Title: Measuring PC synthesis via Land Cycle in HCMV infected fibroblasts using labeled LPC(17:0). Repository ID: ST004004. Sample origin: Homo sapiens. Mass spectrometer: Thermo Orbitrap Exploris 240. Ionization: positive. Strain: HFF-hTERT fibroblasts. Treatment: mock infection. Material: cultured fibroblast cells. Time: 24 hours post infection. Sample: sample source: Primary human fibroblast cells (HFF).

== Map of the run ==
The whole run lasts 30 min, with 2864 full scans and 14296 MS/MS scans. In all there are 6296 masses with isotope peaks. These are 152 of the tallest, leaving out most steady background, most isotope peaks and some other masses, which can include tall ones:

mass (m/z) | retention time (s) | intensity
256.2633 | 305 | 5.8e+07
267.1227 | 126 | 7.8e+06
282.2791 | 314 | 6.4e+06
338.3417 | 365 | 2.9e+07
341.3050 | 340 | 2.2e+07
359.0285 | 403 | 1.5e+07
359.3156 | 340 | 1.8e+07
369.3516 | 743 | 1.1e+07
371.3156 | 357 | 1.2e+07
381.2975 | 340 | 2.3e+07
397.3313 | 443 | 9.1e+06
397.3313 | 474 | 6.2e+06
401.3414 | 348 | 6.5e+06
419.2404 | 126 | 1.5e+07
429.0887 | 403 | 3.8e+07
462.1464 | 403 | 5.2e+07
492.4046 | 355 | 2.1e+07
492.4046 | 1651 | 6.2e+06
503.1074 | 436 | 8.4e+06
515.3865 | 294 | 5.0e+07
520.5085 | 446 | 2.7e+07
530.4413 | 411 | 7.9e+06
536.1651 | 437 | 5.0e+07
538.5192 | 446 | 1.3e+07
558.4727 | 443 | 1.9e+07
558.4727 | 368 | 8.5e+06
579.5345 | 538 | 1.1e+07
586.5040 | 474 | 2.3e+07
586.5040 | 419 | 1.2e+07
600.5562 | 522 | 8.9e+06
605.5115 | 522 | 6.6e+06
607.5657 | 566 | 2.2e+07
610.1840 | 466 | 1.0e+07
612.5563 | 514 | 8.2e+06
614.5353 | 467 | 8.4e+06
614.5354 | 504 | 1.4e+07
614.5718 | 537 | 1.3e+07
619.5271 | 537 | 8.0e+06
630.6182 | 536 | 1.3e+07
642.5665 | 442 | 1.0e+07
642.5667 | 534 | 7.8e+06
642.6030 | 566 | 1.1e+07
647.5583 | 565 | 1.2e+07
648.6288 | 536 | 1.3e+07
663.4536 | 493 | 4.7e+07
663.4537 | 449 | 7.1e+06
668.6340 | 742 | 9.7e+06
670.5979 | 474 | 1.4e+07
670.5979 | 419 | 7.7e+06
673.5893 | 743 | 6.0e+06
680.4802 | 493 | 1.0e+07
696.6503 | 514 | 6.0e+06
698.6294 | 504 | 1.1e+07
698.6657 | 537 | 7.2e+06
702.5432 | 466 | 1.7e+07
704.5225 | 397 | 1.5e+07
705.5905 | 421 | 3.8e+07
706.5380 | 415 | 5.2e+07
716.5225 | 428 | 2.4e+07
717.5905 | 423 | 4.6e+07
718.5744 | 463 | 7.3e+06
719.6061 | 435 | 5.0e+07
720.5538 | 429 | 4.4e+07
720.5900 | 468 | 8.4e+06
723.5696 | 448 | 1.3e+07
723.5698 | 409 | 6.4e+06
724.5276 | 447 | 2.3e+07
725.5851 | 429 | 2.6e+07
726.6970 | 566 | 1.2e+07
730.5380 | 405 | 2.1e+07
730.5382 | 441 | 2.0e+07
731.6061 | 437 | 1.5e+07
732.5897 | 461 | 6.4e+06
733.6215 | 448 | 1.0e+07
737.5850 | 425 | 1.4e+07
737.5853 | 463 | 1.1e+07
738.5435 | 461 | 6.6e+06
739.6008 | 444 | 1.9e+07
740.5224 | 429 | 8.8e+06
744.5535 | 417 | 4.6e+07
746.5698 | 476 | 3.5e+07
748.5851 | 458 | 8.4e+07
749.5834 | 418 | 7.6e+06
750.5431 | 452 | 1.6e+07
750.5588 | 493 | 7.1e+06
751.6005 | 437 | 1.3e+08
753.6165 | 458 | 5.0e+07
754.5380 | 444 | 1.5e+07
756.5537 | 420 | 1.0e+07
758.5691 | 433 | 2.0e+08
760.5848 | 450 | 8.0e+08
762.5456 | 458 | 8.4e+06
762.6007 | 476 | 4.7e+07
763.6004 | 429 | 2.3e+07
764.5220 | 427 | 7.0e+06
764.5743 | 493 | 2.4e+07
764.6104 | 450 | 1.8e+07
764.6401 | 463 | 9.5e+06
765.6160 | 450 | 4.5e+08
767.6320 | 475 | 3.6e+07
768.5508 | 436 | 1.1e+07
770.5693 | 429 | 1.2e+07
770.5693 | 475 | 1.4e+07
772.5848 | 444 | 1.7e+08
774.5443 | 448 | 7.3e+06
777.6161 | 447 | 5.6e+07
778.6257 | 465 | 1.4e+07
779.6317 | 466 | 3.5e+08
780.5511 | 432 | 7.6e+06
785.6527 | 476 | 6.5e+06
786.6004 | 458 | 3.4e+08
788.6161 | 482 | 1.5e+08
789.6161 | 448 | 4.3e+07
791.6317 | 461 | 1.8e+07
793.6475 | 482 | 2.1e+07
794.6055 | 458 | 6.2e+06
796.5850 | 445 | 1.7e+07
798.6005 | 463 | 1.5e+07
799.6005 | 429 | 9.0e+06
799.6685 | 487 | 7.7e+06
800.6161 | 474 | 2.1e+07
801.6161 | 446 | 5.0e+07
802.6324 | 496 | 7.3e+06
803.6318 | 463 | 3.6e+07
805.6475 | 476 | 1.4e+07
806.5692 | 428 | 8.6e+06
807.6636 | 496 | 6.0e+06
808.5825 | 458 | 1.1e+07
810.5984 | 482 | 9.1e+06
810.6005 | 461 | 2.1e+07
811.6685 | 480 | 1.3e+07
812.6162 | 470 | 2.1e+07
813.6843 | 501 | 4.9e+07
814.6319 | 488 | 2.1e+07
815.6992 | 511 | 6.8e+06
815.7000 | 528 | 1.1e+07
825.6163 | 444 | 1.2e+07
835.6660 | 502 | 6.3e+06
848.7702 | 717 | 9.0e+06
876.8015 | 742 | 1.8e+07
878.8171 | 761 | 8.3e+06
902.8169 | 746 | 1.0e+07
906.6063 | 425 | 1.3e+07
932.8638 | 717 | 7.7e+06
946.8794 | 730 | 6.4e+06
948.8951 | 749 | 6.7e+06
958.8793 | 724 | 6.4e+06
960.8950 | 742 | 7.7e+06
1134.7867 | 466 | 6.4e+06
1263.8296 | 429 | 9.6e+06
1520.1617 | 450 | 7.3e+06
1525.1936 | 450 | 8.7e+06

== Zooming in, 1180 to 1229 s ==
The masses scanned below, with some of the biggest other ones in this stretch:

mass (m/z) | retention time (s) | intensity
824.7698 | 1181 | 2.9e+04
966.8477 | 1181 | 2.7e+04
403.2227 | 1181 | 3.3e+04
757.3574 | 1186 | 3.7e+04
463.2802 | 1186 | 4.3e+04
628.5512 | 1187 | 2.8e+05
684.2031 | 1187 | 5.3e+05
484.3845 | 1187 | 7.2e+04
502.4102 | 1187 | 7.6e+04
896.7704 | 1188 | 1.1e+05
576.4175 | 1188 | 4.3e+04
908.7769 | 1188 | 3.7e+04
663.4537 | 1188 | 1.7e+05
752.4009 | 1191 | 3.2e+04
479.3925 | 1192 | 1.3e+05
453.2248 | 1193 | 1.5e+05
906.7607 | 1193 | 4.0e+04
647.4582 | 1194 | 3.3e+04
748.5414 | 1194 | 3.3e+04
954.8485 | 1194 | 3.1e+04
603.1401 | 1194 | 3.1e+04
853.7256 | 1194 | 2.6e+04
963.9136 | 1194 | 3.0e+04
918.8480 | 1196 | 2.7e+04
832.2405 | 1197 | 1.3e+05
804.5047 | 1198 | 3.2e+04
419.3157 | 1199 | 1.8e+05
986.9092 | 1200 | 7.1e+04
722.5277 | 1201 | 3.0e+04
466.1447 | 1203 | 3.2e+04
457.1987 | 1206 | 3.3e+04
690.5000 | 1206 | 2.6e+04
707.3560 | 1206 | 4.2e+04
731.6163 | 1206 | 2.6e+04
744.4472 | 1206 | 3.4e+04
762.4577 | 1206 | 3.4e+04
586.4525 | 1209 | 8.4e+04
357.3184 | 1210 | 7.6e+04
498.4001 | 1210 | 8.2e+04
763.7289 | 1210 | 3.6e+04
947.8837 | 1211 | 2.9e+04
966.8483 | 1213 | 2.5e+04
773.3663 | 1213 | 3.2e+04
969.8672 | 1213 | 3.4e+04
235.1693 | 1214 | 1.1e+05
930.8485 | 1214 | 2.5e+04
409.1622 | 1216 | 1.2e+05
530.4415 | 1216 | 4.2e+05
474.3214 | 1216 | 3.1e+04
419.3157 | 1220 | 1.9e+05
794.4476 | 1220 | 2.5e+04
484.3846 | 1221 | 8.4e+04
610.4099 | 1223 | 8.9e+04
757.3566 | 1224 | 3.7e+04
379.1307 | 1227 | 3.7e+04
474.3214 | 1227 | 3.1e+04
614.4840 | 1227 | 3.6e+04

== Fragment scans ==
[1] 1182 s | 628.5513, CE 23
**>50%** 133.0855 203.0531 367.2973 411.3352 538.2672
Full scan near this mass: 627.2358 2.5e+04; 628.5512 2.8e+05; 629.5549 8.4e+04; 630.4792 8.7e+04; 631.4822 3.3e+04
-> Tentative composition C37H74NO6+. A better scan would help confirm this.

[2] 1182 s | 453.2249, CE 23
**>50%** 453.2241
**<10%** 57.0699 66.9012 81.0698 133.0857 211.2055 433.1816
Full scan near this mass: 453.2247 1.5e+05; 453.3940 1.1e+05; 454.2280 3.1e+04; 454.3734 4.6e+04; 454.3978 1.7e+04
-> Tentative composition C25H34NaO6+. This ion alone may not settle the call. Confidence 0.73.
Peak formulas, by exact mass: m/z 453.2241 C25H34NaO6+ (precursor); m/z 211.2055 C14H27O+; m/z 81.0698 C6H9+; m/z 57.0699 C4H9+

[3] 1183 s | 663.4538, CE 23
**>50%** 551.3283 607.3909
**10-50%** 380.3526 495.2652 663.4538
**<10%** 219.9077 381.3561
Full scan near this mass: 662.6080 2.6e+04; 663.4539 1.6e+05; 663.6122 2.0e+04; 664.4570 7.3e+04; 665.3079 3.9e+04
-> [M+H]+ of C42H63O4P, probably Tris(2,4-di-tert-butylphenyl)phosphate, CC(C)(C)c1ccc(OP(=O)(Oc2ccc(C(C)(C)C)cc2C(C)(C)C)Oc2ccc(C(C)(C)C)cc2C(C)(C)C)c(C(C)(C)C)c1. Confidence 0.78.
Chance of each structure for C42H63O4P [M+H]+: Tris(2,4-di-tert-butylphenyl)phosphate, CC(C)(C)c1ccc(OP(=O)(Oc2ccc(C(C)(C)C)cc2C(C)(C)C)Oc2ccc(C(C)(C)C)cc2C(C)(C)C)c(C(C)(C)C)c1 0.78; other 0.22
Peak formulas, by exact mass: m/z 663.4538 C42H64O4P+ (precursor); m/z 607.3909 C38H56O4P+; m/z 551.3283 C34H48O4P+; m/z 495.2652 C30H40O4P+

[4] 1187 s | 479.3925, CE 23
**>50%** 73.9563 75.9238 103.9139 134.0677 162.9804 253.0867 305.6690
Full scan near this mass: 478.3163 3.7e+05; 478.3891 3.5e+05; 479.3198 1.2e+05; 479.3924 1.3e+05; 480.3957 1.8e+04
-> Tentative composition C29H52NO4+. What was isolated is the M+1 isotope of that ion.

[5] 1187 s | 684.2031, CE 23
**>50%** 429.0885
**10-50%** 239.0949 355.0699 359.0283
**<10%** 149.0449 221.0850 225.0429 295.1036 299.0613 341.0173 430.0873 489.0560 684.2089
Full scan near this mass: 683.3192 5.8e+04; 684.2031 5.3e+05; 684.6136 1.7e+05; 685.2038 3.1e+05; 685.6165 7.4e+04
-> Reads as siloxane background ion. Confidence 0.95.

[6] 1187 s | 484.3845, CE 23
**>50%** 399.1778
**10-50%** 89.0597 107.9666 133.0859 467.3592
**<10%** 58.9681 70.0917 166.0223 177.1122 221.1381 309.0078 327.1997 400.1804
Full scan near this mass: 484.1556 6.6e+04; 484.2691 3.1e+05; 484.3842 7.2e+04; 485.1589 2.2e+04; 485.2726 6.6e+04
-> Likely formula C24H50O8 ([M+NH4]+, ion C24H54NO8+). The spectrum may be mixed.

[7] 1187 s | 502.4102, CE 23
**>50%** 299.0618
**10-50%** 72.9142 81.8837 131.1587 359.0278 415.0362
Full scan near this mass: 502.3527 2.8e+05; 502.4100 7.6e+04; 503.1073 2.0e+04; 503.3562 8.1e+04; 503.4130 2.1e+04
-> Reads as siloxane background ion. A better scan would help confirm this. Confidence 0.93. The spectrum may be mixed.

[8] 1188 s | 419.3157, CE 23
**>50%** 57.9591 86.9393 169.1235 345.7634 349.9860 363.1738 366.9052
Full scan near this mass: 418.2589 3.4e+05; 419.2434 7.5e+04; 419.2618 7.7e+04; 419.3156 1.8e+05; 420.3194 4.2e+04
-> Tentative composition C26H43O4+. A better scan would help confirm this.

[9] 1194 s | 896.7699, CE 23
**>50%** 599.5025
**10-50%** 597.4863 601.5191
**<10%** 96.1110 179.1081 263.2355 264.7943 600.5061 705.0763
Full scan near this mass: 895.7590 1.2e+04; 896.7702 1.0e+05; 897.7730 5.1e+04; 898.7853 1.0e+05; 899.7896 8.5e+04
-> Tentative composition C55H103NNaO6+. This ion alone may not settle the call. Confidence 0.85.
Peak formulas, by exact mass: m/z 601.5191 C39H69O4+; m/z 597.4863 C37H66NaO4+

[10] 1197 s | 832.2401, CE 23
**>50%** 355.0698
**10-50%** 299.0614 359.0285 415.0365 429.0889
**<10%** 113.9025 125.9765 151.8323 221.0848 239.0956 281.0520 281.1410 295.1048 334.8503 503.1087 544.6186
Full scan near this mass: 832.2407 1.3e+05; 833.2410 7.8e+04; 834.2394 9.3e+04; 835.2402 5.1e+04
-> Reads as siloxane background ion. Confidence 0.95.

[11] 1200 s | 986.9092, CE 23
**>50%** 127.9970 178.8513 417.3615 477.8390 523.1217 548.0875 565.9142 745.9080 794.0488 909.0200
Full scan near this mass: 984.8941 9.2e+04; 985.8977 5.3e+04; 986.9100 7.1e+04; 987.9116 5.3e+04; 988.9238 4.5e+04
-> Tentative composition C63H120NO6+. A better scan would help confirm this. Some main peaks are unassigned, so the spectrum may be mixed.

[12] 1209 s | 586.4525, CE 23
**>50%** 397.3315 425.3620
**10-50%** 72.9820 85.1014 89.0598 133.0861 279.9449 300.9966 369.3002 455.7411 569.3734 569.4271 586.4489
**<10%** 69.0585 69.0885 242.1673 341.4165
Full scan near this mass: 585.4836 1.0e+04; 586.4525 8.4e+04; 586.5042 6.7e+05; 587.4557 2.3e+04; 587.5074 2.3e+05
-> [M+NH4]+ of C29H60O10; a weak lead is CCCCCCCCCCCOCCOCCOCCOCCOCCOCCOCCOCCOCCO or something close to it. Confidence 0.51. The spectrum may be mixed.
Chance of each structure for C29H60O10 [M+NH4]+: CCCCCCCCCCCOCCOCCOCCOCCOCCOCCOCCOCCOCCO 0.47; other 0.53
Peak formulas, by exact mass: m/z 586.4489 C29H64NO10+ (precursor); m/z 569.4271 C29H61O10+; m/z 425.3620 C26H49O4+; m/z 133.0861 C6H13O3+; m/z 89.0598 C4H9O2+; m/z 85.1014 C6H13+

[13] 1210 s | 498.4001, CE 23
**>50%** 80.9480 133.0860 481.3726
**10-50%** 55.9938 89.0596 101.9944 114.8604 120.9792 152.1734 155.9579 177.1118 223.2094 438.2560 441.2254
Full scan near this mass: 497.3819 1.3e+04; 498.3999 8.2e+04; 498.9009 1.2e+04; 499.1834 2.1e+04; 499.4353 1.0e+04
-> The ion is C25H56NO8+. A better scan would help confirm this.

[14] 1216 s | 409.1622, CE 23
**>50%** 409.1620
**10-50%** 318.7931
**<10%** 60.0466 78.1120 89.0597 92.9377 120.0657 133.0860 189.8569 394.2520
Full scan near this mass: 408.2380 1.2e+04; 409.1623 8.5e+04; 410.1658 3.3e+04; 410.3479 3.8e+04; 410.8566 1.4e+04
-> Tentative composition C22H26NaO6+. This ion alone may not settle the call.

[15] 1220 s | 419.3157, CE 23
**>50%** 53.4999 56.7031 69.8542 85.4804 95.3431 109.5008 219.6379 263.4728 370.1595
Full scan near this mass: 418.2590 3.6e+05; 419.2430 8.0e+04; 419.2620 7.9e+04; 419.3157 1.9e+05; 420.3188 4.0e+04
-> Tentative composition C26H43O4+. A better scan would help confirm this. Some main peaks are unassigned, so the spectrum may be mixed.

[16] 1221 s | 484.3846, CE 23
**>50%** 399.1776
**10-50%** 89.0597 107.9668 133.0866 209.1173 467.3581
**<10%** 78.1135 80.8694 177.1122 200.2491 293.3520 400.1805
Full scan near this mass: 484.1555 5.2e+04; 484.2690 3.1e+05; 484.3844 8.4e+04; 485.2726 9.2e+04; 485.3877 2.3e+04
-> Likely formula C24H50O8 ([M+NH4]+, ion C24H54NO8+). The spectrum may be mixed.

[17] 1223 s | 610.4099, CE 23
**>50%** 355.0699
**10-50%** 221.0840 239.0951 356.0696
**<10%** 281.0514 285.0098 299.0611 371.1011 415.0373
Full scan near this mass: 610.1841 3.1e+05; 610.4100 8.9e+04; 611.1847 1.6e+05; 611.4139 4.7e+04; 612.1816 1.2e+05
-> Reads as siloxane background ion. Confidence 0.95. The spectrum may be mixed.

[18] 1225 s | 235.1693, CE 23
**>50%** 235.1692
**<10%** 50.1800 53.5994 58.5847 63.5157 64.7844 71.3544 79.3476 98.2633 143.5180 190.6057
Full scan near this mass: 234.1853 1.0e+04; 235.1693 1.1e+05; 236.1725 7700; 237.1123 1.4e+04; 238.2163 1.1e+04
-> Tentative composition C15H23O2+. A better scan would help confirm this.

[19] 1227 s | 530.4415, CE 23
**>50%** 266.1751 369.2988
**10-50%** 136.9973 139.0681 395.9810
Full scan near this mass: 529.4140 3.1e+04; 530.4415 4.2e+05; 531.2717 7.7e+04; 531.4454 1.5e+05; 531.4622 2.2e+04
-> Tentative composition C30H60NO6+. Confidence 0.71.
Peak formulas, by exact mass: m/z 369.2988 C22H41O4+; m/z 266.1751 C15H24NO3+

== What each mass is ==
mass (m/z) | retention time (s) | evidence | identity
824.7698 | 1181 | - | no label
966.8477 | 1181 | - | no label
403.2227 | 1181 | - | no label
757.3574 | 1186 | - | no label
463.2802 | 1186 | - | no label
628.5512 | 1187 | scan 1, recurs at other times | tentatively C37H74NO6+ (perhaps background, or a peak's tail)
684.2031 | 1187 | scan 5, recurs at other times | probably a siloxane background ion (perhaps background, or a peak's tail)
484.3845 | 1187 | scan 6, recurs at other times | probably C24H50O8 [M+NH4]+ (the spectrum may be mixed) (perhaps background, or a peak's tail)
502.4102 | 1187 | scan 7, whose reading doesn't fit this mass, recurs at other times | no label (perhaps background, or a peak's tail)
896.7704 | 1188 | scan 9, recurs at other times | tentatively C55H103NNaO6+ (perhaps background, or a peak's tail)
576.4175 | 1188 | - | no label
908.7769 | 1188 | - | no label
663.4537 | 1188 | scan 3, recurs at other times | likely Tris(2,4-di-tert-butylphenyl)phosphate, C42H63O4P [M+H]+, usually a lab contaminant (perhaps background, or a peak's tail)
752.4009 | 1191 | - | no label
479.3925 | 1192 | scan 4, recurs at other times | perhaps an isotope peak of C29H52NO4+ (perhaps background, or a peak's tail)
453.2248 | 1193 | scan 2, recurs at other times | tentatively C25H34NaO6+ (perhaps background, or a peak's tail)
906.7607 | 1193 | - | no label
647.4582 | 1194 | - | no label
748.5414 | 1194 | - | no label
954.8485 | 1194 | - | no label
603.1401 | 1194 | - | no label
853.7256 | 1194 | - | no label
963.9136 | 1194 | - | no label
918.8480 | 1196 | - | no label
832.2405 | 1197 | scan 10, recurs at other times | probably a siloxane background ion (perhaps background, or a peak's tail)
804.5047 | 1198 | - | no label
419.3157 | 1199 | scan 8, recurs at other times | tentatively C26H43O4+ (perhaps background, or a peak's tail)
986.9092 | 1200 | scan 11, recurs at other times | tentatively C63H120NO6+ (the spectrum may be mixed) (perhaps background, or a peak's tail)
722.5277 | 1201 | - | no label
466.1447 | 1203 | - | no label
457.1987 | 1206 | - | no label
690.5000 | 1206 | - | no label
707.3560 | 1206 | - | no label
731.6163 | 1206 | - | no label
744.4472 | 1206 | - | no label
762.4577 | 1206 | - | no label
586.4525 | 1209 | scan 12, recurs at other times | tentatively CCCCCCCCCCCOCCOCCOCCOCCOCCOCCOCCOCCOCCO or an isomer, C29H60O10 [M+NH4]+ (the spectrum may be mixed), usually a lab contaminant (perhaps background, or a peak's tail)
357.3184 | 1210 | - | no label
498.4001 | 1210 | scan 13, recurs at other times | probably C25H56NO8+ (perhaps background, or a peak's tail)
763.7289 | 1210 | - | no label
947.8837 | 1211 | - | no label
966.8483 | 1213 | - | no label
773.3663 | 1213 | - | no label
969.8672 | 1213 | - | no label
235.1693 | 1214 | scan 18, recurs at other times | tentatively C15H23O2+ (perhaps background, or a peak's tail)
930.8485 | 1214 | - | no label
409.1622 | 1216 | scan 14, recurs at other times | tentatively C22H26NaO6+ (perhaps background, or a peak's tail)
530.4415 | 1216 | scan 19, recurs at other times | tentatively C30H60NO6+ (perhaps background, or a peak's tail)
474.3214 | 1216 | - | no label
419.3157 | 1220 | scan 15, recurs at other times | tentatively C26H43O4+ (the spectrum may be mixed) (perhaps background, or a peak's tail)
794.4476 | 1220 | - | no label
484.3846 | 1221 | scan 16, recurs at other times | probably C24H50O8 [M+NH4]+ (the spectrum may be mixed) (perhaps background, or a peak's tail)
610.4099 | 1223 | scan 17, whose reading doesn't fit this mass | no label
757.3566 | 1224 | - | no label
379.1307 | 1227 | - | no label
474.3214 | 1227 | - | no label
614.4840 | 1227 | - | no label